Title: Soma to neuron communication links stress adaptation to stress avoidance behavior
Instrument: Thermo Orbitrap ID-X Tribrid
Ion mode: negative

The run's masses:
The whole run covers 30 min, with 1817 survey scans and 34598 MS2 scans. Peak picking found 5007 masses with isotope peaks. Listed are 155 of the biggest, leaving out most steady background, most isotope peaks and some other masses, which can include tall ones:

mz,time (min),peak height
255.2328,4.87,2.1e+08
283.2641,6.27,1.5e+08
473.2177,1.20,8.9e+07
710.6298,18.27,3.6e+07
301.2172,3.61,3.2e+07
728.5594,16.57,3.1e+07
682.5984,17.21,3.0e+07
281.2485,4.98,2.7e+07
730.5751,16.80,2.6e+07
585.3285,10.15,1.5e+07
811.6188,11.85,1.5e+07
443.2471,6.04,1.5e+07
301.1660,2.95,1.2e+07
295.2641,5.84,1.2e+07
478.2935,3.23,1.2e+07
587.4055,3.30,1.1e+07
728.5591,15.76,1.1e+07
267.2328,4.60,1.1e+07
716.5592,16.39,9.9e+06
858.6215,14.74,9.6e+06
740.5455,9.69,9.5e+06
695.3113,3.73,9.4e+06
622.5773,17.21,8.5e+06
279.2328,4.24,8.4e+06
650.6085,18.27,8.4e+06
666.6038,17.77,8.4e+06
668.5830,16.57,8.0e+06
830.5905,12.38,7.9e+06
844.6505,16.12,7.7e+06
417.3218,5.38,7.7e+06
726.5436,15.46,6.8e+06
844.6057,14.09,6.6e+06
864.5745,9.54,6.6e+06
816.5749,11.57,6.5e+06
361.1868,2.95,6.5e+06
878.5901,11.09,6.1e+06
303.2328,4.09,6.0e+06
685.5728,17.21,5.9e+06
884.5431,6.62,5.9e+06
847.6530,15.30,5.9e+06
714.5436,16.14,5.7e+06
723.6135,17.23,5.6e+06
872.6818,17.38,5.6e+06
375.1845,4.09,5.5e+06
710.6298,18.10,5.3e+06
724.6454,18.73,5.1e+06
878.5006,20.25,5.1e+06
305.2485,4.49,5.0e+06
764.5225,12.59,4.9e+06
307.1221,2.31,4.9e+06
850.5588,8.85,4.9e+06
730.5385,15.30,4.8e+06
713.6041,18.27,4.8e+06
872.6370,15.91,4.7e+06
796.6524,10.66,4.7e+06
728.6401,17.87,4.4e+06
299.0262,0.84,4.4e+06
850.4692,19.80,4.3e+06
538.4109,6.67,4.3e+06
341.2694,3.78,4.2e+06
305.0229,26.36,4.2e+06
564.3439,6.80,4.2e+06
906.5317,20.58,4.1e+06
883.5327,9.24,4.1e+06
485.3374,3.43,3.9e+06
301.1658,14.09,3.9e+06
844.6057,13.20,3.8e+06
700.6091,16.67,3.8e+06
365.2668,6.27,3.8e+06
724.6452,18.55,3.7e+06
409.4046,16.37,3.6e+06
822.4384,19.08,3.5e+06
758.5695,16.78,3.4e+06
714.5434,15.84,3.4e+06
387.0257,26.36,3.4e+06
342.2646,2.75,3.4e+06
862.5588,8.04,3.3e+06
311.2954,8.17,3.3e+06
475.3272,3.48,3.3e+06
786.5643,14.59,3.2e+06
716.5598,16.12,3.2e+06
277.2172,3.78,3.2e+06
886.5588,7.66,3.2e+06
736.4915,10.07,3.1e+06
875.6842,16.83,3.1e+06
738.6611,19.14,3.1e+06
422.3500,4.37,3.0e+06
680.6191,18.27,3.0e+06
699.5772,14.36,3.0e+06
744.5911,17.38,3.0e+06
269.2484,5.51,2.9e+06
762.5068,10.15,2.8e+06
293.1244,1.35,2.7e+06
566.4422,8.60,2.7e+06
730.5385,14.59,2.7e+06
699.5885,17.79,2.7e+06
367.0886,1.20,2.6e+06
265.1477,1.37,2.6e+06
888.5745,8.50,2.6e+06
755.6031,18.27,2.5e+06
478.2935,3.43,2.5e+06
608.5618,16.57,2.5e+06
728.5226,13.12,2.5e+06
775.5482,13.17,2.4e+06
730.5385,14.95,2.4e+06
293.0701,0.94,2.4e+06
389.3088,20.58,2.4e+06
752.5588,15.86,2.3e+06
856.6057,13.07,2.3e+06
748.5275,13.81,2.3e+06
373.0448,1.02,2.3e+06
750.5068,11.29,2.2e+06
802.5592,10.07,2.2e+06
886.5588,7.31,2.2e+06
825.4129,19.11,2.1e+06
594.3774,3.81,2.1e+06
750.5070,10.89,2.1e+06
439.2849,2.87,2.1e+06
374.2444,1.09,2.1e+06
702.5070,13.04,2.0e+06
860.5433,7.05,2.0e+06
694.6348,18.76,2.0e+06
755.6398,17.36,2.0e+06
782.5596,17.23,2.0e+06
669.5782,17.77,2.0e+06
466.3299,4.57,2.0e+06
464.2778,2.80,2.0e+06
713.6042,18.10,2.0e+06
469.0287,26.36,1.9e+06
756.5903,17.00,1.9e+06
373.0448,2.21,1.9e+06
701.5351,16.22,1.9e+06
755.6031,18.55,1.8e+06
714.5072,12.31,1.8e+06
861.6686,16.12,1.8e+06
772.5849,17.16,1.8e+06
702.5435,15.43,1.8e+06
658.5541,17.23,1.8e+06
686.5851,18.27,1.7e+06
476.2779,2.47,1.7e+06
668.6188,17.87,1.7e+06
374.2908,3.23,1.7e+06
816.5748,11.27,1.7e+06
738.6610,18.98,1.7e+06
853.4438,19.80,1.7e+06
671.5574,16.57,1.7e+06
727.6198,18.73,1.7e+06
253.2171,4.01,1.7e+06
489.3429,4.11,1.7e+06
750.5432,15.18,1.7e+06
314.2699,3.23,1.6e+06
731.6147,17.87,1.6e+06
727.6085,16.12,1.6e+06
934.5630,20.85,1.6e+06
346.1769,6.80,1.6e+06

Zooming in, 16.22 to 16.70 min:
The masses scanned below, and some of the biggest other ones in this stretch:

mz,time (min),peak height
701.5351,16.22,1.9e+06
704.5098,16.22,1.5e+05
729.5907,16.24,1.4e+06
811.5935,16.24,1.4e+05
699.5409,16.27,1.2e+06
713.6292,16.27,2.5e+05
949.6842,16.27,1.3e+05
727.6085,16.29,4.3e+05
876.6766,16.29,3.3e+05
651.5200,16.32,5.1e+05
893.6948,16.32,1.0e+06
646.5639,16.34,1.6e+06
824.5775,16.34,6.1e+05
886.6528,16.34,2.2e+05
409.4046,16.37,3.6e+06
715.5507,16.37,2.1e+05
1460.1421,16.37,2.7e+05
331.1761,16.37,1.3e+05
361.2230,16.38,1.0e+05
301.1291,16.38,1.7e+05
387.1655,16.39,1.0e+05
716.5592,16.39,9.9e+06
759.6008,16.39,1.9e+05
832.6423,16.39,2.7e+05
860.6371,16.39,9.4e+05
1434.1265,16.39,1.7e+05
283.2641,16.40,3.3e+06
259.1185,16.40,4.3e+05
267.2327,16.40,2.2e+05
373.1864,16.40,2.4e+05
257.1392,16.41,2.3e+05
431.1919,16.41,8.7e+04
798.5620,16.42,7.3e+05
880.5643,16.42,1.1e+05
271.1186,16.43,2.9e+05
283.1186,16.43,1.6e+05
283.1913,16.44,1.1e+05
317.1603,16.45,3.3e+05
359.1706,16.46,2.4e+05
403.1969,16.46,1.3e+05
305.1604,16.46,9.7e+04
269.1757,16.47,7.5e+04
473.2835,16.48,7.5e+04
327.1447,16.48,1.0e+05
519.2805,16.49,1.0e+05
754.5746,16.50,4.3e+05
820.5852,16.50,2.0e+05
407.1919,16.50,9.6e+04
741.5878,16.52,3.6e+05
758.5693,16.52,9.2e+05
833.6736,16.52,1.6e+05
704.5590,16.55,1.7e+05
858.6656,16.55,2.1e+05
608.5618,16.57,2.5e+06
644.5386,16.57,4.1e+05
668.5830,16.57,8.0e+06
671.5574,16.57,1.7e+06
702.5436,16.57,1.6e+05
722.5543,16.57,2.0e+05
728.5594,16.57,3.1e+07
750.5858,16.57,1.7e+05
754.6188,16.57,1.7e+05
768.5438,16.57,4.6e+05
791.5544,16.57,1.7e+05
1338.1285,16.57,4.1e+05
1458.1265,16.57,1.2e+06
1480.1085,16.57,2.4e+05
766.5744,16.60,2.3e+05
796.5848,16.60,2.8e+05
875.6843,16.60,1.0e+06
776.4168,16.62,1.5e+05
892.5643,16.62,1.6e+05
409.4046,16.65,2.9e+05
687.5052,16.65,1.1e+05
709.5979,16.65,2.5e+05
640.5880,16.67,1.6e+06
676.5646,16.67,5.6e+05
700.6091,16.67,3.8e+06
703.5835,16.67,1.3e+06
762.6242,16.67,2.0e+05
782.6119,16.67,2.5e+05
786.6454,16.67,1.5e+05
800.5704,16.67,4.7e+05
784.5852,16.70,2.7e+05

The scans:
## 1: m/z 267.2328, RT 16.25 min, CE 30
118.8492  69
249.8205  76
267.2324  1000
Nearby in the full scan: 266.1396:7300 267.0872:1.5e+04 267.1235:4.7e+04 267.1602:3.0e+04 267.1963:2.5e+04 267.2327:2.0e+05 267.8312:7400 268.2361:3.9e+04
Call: Composition C17H31O2-; not identified further. May be an in-source fragment.

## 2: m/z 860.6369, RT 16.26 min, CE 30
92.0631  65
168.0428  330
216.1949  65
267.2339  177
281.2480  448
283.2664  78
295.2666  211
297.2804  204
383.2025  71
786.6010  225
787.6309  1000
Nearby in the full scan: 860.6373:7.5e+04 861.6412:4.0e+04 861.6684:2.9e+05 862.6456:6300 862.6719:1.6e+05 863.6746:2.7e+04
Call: Fragments are those of a phosphatidylcholine. Mass fits PC 18:1_19:0, C45H88NO8P, as [M+CH3COO]-. Chain lengths come from the fragments; sn-positions and double-bond positions are open.
Annotated peaks:
m/z 168.0428 C4H11NO4P-
m/z 281.2480 C18H33O2-
m/z 297.2804 C19H37O2-
m/z 383.2025 C27H27O2-
m/z 786.6010 C44H85NO8P-

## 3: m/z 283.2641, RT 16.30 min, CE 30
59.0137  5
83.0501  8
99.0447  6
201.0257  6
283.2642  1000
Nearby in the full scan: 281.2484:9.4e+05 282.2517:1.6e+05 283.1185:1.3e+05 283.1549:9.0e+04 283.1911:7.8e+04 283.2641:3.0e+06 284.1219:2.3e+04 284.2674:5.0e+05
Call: Composition C18H35O2-; not identified further. Estimated probability 0.96.
Annotated peaks:
m/z 59.0137 C2H3O2-
m/z 83.0501 C5H7O-
m/z 99.0447 C5H7O2-
m/z 283.2642 C18H35O2- (precursor)

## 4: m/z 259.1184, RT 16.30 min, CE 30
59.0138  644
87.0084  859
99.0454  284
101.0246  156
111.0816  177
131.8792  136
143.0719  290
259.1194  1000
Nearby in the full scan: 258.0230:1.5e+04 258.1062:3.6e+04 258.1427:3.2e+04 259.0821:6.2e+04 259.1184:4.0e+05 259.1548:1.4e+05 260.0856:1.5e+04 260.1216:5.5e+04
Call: Composition C12H19O6-; not identified further. Estimated probability 1.00.
Annotated peaks:
m/z 59.0138 C2H3O2-
m/z 87.0084 C3H3O3-
m/z 99.0454 C5H7O2-
m/z 101.0246 C4H5O3-
m/z 111.0816 C7H11O-
m/z 143.0719 C7H11O3-
m/z 259.1194 C12H19O6- (precursor)

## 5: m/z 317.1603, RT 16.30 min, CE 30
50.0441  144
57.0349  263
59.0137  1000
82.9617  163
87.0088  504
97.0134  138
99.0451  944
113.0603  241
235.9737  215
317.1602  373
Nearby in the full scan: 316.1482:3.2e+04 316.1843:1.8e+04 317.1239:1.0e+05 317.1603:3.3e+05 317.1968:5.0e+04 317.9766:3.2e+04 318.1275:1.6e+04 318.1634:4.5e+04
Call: Composition C15H25O7-; not identified further. Estimated probability 0.92.
Annotated peaks:
m/z 57.0349 C3H5O-
m/z 59.0137 C2H3O2-
m/z 87.0088 C3H3O3-
m/z 99.0451 C5H7O2-
m/z 113.0603 C6H9O2-
m/z 317.1602 C15H25O7- (precursor)

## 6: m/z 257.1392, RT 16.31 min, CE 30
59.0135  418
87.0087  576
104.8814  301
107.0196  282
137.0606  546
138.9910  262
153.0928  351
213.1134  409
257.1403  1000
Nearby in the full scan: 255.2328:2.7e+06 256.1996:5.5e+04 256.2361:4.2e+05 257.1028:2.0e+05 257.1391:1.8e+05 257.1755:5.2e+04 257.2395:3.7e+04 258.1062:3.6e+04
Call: Composition C13H21O5-; not identified further. Estimated probability 0.98.
Annotated peaks:
m/z 59.0135 C2H3O2-
m/z 87.0087 C3H3O3-
m/z 137.0606 C8H9O2-
m/z 153.0928 C9H13O2-
m/z 213.1134 C11H17O4-
m/z 257.1403 C13H21O5- (precursor)

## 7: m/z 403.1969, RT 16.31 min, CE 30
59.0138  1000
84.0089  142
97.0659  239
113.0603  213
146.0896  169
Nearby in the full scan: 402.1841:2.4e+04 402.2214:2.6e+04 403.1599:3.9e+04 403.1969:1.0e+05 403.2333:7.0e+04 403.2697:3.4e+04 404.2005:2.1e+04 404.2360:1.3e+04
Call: Composition C19H31O9-; not identified further. Estimated probability 0.99.
Annotated peaks:
m/z 59.0138 C2H3O2-
m/z 97.0659 C6H9O-
m/z 113.0603 C6H9O2-

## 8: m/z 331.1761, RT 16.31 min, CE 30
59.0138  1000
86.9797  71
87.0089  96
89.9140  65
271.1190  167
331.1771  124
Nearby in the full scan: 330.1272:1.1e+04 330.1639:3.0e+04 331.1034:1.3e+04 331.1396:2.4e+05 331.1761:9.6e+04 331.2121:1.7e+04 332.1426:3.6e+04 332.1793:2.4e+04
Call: Composition C16H27O7-; not identified further. Estimated probability 0.98.
Annotated peaks:
m/z 59.0138 C2H3O2-
m/z 87.0089 C3H3O3-
m/z 271.1190 C13H19O6-
m/z 331.1771 C16H27O7- (precursor)

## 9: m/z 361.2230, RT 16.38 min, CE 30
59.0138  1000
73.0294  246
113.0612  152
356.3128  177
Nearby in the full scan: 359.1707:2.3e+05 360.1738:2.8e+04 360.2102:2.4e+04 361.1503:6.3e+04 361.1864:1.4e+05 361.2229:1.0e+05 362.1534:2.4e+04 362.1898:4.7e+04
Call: Composition C18H33O7-; not identified further. Estimated probability 0.92.
Annotated peaks:
m/z 59.0138 C2H3O2-
m/z 73.0294 C3H5O2-
m/z 113.0612 C6H9O2-

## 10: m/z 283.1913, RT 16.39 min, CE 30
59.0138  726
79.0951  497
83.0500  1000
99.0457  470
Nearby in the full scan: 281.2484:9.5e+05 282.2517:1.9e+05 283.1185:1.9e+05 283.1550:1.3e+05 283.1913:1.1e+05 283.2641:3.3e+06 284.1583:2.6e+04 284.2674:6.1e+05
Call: Composition C16H27O4-; not identified further. Estimated probability 0.92.
Annotated peaks:
m/z 59.0138 C2H3O2-
m/z 83.0500 C5H7O-
m/z 99.0457 C5H7O2-

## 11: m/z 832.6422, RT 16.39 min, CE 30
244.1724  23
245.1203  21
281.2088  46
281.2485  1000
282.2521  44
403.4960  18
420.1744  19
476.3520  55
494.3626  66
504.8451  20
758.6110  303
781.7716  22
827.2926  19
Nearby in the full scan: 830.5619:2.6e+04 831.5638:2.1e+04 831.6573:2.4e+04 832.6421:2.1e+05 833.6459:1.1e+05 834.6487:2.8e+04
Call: C46H91NO9P-; most likely C44H88NO7P as [M+CH3COO]-. No structure assigned. Estimated probability 0.95. Likely class: Glycerophospholipids.
Annotated peaks:
m/z 281.2485 C18H33O2-
m/z 476.3520 C25H51NO5P-
m/z 494.3626 C25H53NO6P-

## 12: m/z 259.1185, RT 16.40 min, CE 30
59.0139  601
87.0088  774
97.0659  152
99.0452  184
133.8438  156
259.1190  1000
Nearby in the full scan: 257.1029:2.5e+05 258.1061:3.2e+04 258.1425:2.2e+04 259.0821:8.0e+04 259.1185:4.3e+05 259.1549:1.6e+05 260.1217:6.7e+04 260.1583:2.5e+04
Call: C12H19O6-; most likely C12H20O6 as [M-H]-. No structure assigned. Estimated probability 0.74.
Ranked candidates for C12H20O6 [M-H]-:
8-[(2S,4S)-2,4-dihydroxy-3-oxooxolan-2-yl]octanoic acid, O=C(O)CCCCCCCC1(O)OCC(O)C1=O 0.09
2,4-dihydroxy-2,4-dimethyl-3,5-dioxodecanoic acid, CCCCCC(=O)C(C)(O)C(=O)C(C)(O)C(=O)O 0.03
other 0.88
Annotated peaks:
m/z 59.0139 C2H3O2-
m/z 87.0088 C3H3O3-
m/z 97.0659 C6H9O-
m/z 99.0452 C5H7O2-
m/z 259.1190 C12H19O6- (precursor)

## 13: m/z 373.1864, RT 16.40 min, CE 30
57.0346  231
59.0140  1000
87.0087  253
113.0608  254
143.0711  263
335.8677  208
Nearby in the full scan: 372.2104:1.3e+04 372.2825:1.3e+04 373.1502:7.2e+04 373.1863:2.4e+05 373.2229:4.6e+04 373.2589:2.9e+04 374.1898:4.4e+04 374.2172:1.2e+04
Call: Composition C18H29O8-; not identified further. Estimated probability 0.98.
Annotated peaks:
m/z 57.0346 C3H5O-
m/z 59.0140 C2H3O2-
m/z 87.0087 C3H3O3-
m/z 113.0608 C6H9O2-
m/z 143.0711 C7H11O3-

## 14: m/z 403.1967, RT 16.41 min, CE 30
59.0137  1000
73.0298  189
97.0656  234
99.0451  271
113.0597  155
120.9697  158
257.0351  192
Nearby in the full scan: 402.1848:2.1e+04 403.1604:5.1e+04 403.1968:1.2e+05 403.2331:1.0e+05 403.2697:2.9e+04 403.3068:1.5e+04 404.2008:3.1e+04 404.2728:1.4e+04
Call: Composition C19H31O9-; not identified further. Estimated probability 0.99.
Annotated peaks:
m/z 59.0137 C2H3O2-
m/z 73.0298 C3H5O2-
m/z 97.0656 C6H9O-
m/z 99.0451 C5H7O2-

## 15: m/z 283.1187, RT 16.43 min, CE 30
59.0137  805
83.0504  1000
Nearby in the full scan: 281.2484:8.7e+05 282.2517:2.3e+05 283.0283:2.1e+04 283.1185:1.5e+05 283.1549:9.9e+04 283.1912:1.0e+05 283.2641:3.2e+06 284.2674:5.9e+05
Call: Composition C14H19O6-; not identified further. Estimated probability 0.93.
Annotated peaks:
m/z 59.0137 C2H3O2-
m/z 83.0504 C5H7O-

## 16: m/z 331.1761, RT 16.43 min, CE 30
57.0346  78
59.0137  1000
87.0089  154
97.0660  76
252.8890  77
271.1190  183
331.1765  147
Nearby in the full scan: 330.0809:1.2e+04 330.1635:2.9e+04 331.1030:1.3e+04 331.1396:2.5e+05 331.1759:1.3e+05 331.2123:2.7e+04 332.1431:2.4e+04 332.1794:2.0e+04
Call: Composition C16H27O7-; not identified further. Estimated probability 0.98.
Annotated peaks:
m/z 57.0346 C3H5O-
m/z 59.0137 C2H3O2-
m/z 87.0089 C3H3O3-
m/z 97.0660 C6H9O-
m/z 271.1190 C13H19O6-
m/z 331.1765 C16H27O7- (precursor)

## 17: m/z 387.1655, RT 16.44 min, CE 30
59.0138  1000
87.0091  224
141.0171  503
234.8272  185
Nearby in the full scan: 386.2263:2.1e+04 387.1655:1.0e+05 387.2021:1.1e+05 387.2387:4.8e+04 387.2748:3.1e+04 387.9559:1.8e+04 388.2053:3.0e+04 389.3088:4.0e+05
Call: Composition C18H27O9-; not identified further. Estimated probability 0.91.
Annotated peaks:
m/z 59.0138 C2H3O2-
m/z 87.0091 C3H3O3-

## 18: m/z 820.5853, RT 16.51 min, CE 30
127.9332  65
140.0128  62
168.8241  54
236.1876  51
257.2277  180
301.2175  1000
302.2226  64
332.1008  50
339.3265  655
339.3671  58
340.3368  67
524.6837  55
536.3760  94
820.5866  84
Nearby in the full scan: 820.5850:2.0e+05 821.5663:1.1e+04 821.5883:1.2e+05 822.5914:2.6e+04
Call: [M-H]- of PE 20:5_22:0, C47H84NO8P (rule-based lipid annotation). Chain lengths come from the fragments; sn-positions and double-bond positions are open.
Annotated peaks:
m/z 236.1876 C11H26NO4-
m/z 257.2277 C19H29-
m/z 301.2175 C20H29O2-
m/z 339.3265 C22H43O2-
m/z 820.5866 C47H83NO8P- (precursor)

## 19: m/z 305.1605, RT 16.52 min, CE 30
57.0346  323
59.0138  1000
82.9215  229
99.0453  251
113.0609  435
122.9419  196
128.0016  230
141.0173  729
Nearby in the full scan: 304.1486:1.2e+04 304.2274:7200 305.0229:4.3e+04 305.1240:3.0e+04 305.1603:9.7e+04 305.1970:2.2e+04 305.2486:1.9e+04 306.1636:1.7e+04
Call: Ion formula probably C14H25O7-. A better scan would help confirm this. Estimated probability 0.88. The spectrum may be mixed.
Annotated peaks:
m/z 57.0346 C3H5O-
m/z 59.0138 C2H3O2-
m/z 99.0453 C5H7O2-
m/z 113.0609 C6H9O2-

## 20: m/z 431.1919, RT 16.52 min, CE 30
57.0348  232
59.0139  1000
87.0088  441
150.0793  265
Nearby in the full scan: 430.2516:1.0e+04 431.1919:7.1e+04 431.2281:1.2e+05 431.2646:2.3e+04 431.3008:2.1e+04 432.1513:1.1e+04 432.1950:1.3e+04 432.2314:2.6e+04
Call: Ion formula probably C20H31O10-. Estimated probability 0.87. The spectrum may be mixed.
Annotated peaks:
m/z 57.0348 C3H5O-
m/z 59.0139 C2H3O2-
m/z 87.0088 C3H3O3-

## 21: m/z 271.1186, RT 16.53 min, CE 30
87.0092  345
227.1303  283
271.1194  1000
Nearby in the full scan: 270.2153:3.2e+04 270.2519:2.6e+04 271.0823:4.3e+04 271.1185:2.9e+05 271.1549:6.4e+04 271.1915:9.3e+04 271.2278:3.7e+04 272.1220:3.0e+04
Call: Composition C13H19O6-; not identified further. A better scan would help confirm this. Estimated probability 0.95.
Annotated peaks:
m/z 87.0092 C3H3O3-
m/z 271.1194 C13H19O6- (precursor)

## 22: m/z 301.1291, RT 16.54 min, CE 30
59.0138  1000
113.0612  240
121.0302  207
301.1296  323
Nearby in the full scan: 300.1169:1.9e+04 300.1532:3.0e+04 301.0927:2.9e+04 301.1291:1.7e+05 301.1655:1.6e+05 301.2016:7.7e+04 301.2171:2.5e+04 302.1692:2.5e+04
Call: Ion formula probably C14H21O7-. A better scan would help confirm this. Estimated probability 0.85. The spectrum may be mixed.
Annotated peaks:
m/z 59.0138 C2H3O2-
m/z 113.0612 C6H9O2-
m/z 121.0302 C7H5O2-
m/z 301.1296 C14H21O7- (precursor)

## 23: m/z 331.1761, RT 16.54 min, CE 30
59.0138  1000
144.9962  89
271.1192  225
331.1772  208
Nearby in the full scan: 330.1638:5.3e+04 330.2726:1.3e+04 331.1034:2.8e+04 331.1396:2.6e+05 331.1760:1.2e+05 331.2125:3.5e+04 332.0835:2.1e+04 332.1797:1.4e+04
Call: Ion formula probably C16H27O7-. Estimated probability 0.64. The spectrum may be mixed.
Annotated peaks:
m/z 59.0138 C2H3O2-
m/z 271.1192 C13H19O6-
m/z 331.1772 C16H27O7- (precursor)

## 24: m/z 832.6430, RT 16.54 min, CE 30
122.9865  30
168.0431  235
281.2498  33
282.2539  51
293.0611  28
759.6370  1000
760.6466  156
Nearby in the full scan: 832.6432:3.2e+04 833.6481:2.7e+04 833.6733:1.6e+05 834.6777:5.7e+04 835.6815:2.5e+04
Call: Composition C46H91NO9P-; not identified further. A better scan would help confirm this.

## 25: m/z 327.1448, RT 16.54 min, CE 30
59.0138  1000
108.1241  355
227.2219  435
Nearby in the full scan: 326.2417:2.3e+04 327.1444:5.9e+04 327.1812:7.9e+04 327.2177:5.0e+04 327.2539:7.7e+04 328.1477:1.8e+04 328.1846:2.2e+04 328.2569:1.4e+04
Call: Ion formula probably C16H23O7-. A better scan would help confirm this. Estimated probability 0.84. The spectrum may be mixed.
Annotated peaks:
m/z 59.0138 C2H3O2-

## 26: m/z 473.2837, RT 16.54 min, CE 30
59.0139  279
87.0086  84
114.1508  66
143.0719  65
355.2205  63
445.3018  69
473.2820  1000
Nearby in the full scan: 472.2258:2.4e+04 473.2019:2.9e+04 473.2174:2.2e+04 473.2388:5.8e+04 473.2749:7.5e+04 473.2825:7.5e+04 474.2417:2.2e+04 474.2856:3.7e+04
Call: Tentative formulas, best first: C27H41N2O3S- 0.12. The spectrum may be mixed.

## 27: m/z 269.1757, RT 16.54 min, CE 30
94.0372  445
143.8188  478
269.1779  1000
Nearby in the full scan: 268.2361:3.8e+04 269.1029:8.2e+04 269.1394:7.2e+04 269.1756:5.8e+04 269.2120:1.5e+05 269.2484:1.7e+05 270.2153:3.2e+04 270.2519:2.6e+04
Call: Ion formula probably C15H25O4-. A better scan would help confirm this. The spectrum may be mixed.

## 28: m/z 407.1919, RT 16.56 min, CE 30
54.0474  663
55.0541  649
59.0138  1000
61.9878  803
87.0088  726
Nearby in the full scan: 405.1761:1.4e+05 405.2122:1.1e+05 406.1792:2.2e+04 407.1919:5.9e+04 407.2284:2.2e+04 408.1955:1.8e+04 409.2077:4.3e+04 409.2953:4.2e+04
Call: Ion formula probably C18H31O10-. A better scan would help confirm this. Estimated probability 0.80.
Annotated peaks:
m/z 59.0138 C2H3O2-
m/z 87.0088 C3H3O3-

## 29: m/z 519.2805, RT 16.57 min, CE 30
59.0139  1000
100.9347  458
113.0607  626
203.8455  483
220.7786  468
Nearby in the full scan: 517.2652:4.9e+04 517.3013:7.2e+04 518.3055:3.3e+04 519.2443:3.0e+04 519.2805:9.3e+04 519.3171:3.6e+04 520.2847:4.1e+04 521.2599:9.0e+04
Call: Ion formula probably C25H43O11-. A better scan would help confirm this. Estimated probability 0.83.
Annotated peaks:
m/z 59.0139 C2H3O2-
m/z 113.0607 C6H9O2-

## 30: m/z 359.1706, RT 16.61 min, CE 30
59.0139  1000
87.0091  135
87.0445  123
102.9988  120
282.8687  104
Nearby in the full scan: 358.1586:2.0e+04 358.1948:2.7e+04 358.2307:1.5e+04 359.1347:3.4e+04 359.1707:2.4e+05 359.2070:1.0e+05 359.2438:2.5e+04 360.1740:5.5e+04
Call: Ion formula probably C17H27O8-. Estimated probability 0.89.
Annotated peaks:
m/z 59.0139 C2H3O2-
m/z 87.0091 C3H3O3-
m/z 87.0445 C4H7O2-

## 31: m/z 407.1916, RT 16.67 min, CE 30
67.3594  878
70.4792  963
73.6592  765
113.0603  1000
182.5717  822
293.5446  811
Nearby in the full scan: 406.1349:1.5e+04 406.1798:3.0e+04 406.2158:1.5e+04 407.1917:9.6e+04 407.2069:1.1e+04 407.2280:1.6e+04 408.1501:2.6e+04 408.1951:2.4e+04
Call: Composition C18H31O10-; not identified further. Another ion of the same compound would help confirm this. Some main peaks are unassigned, so the spectrum may be mixed.

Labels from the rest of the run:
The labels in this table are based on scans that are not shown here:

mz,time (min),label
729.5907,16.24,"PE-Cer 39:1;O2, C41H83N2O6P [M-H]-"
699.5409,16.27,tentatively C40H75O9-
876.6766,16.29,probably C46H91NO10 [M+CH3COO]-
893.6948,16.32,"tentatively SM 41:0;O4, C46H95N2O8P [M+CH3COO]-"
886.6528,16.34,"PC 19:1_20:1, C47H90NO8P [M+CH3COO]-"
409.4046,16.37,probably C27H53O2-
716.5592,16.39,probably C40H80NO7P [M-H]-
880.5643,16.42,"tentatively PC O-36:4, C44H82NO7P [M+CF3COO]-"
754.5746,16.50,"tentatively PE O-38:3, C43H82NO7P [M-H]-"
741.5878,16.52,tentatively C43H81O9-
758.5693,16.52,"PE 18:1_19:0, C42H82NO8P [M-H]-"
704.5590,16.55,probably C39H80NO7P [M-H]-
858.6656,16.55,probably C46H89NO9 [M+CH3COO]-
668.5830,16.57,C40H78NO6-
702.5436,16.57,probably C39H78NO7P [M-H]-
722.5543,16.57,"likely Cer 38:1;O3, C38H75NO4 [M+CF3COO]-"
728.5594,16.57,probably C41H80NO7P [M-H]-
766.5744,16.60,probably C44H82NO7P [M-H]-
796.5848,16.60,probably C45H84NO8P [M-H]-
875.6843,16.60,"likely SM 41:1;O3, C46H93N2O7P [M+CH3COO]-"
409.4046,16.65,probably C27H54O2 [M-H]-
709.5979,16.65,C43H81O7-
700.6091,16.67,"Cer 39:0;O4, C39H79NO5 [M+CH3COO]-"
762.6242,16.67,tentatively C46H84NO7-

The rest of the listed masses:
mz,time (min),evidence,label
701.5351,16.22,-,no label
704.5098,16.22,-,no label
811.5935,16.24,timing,probably [M-H+CH3COONa]- of the molecule that gives 729.5907 (PE-Cer 39:1;O2)
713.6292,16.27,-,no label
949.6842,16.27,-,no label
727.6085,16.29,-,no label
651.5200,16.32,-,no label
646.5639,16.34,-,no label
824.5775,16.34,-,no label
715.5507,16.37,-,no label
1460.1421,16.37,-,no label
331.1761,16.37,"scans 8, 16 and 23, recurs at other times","C16H27O7- (perhaps background, or a peak's tail)"
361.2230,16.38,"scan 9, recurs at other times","C18H33O7- (perhaps background, or a peak's tail)"
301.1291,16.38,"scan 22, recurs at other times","tentatively C14H21O7- (the spectrum may be mixed) (perhaps background, or a peak's tail)"
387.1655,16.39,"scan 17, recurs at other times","C18H27O9- (perhaps background, or a peak's tail)"
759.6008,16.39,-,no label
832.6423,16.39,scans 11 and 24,probably C44H88NO7P [M+CH3COO]-
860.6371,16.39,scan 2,"PC 18:1_19:0, C45H88NO8P [M+CH3COO]-"
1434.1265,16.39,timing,probably [2M-H]- of the molecule that gives 716.5592 (C40H80NO7P)
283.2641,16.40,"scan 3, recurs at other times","C18H35O2- (perhaps background, or a peak's tail)"
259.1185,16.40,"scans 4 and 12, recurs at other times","probably C12H20O6 [M-H]- (perhaps background, or a peak's tail)"
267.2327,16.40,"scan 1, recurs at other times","probably C17H31O2- (perhaps background, or a peak's tail)"
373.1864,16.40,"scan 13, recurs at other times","C18H29O8- (perhaps background, or a peak's tail)"
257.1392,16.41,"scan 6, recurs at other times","C13H21O5- (perhaps background, or a peak's tail)"
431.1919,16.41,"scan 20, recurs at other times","tentatively C20H31O10- (the spectrum may be mixed) (perhaps background, or a peak's tail)"
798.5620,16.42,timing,probably [M-H+CH3COONa]- of the molecule that gives 716.5592 (C40H80NO7P)
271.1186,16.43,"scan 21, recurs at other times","probably C13H19O6- (perhaps background, or a peak's tail)"
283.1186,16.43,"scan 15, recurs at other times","C14H19O6- (perhaps background, or a peak's tail)"
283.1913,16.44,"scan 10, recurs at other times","C16H27O4- (perhaps background, or a peak's tail)"
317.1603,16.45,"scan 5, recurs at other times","C15H25O7- (perhaps background, or a peak's tail)"
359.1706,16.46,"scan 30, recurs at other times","tentatively C17H27O8- (perhaps background, or a peak's tail)"
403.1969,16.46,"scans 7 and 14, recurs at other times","C19H31O9- (perhaps background, or a peak's tail)"
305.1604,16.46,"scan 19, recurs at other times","tentatively C14H25O7- (the spectrum may be mixed) (perhaps background, or a peak's tail)"
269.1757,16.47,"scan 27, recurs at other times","tentatively C15H25O4- (the spectrum may be mixed) (perhaps background, or a peak's tail)"
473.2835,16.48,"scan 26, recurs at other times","no label (perhaps background, or a peak's tail)"
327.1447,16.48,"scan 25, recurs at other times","tentatively C16H23O7- (the spectrum may be mixed) (perhaps background, or a peak's tail)"
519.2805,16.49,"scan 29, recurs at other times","tentatively C25H43O11- (perhaps background, or a peak's tail)"
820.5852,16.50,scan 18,"PE 20:5_22:0, C47H84NO8P [M-H]-"
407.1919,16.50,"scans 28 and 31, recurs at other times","tentatively C18H31O10- (perhaps background, or a peak's tail)"
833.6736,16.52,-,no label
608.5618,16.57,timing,probably [M-H]- of the molecule that gives 722.5543 (likely Cer 38:1;O3)
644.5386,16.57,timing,probably [M+Cl]- of the molecule that gives 722.5543 (likely Cer 38:1;O3)
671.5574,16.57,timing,probably [M+NO3]- of the molecule that gives 722.5543 (likely Cer 38:1;O3)
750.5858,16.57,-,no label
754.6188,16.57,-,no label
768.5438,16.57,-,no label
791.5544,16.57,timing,probably [M+NO3]- of the molecule that gives 728.5594 (C41H80NO7P)
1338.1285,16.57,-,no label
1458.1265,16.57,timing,probably [2M-H]- of the molecule that gives 728.5594 (C41H80NO7P)
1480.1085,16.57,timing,probably [2M+Na-2H]- of the molecule that gives 728.5594 (C41H80NO7P)
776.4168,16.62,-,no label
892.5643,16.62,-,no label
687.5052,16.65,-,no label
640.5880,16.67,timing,probably [M-H]- of the molecule that gives 700.6091 (Cer 39:0;O4)
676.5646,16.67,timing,probably [M+Cl]- of the molecule that gives 700.6091 (Cer 39:0;O4)
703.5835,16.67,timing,probably [M+NO3]- of the molecule that gives 700.6091 (Cer 39:0;O4)
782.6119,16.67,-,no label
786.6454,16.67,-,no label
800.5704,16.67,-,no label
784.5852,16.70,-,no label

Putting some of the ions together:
- At 16.24 min, 2 masses probably come from one molecule, PE-Cer 39:1;O2 (C41H83N2O6P): 729.5907 [M-H]- and 811.5935 [M-H+CH3COONa]-.
- At 16.39 min, 3 masses probably come from one molecule, C40H80NO7P: 716.5592 [M-H]-, 798.5620 [M-H+CH3COONa]- and 1434.1265 [2M-H]-.
- At 16.57 min, 4 masses probably come from one molecule, likely Cer 38:1;O3 (C38H75NO4): 722.5543 [M+CF3COO]-, 608.5618 [M-H]-, 644.5386 [M+Cl]- and 671.5574 [M+NO3]-.
- At 16.57 min, 4 masses probably come from one molecule, C41H80NO7P: 728.5594 [M-H]-, 791.5544 [M+NO3]-, 1458.1265 [2M-H]- and 1480.1085 [2M+Na-2H]-.
- At 16.67 min, 4 masses probably come from one molecule, Cer 39:0;O4 (C39H79NO5): 700.6091 [M+CH3COO]-, 640.5880 [M-H]-, 676.5646 [M+Cl]- and 703.5835 [M+NO3]-.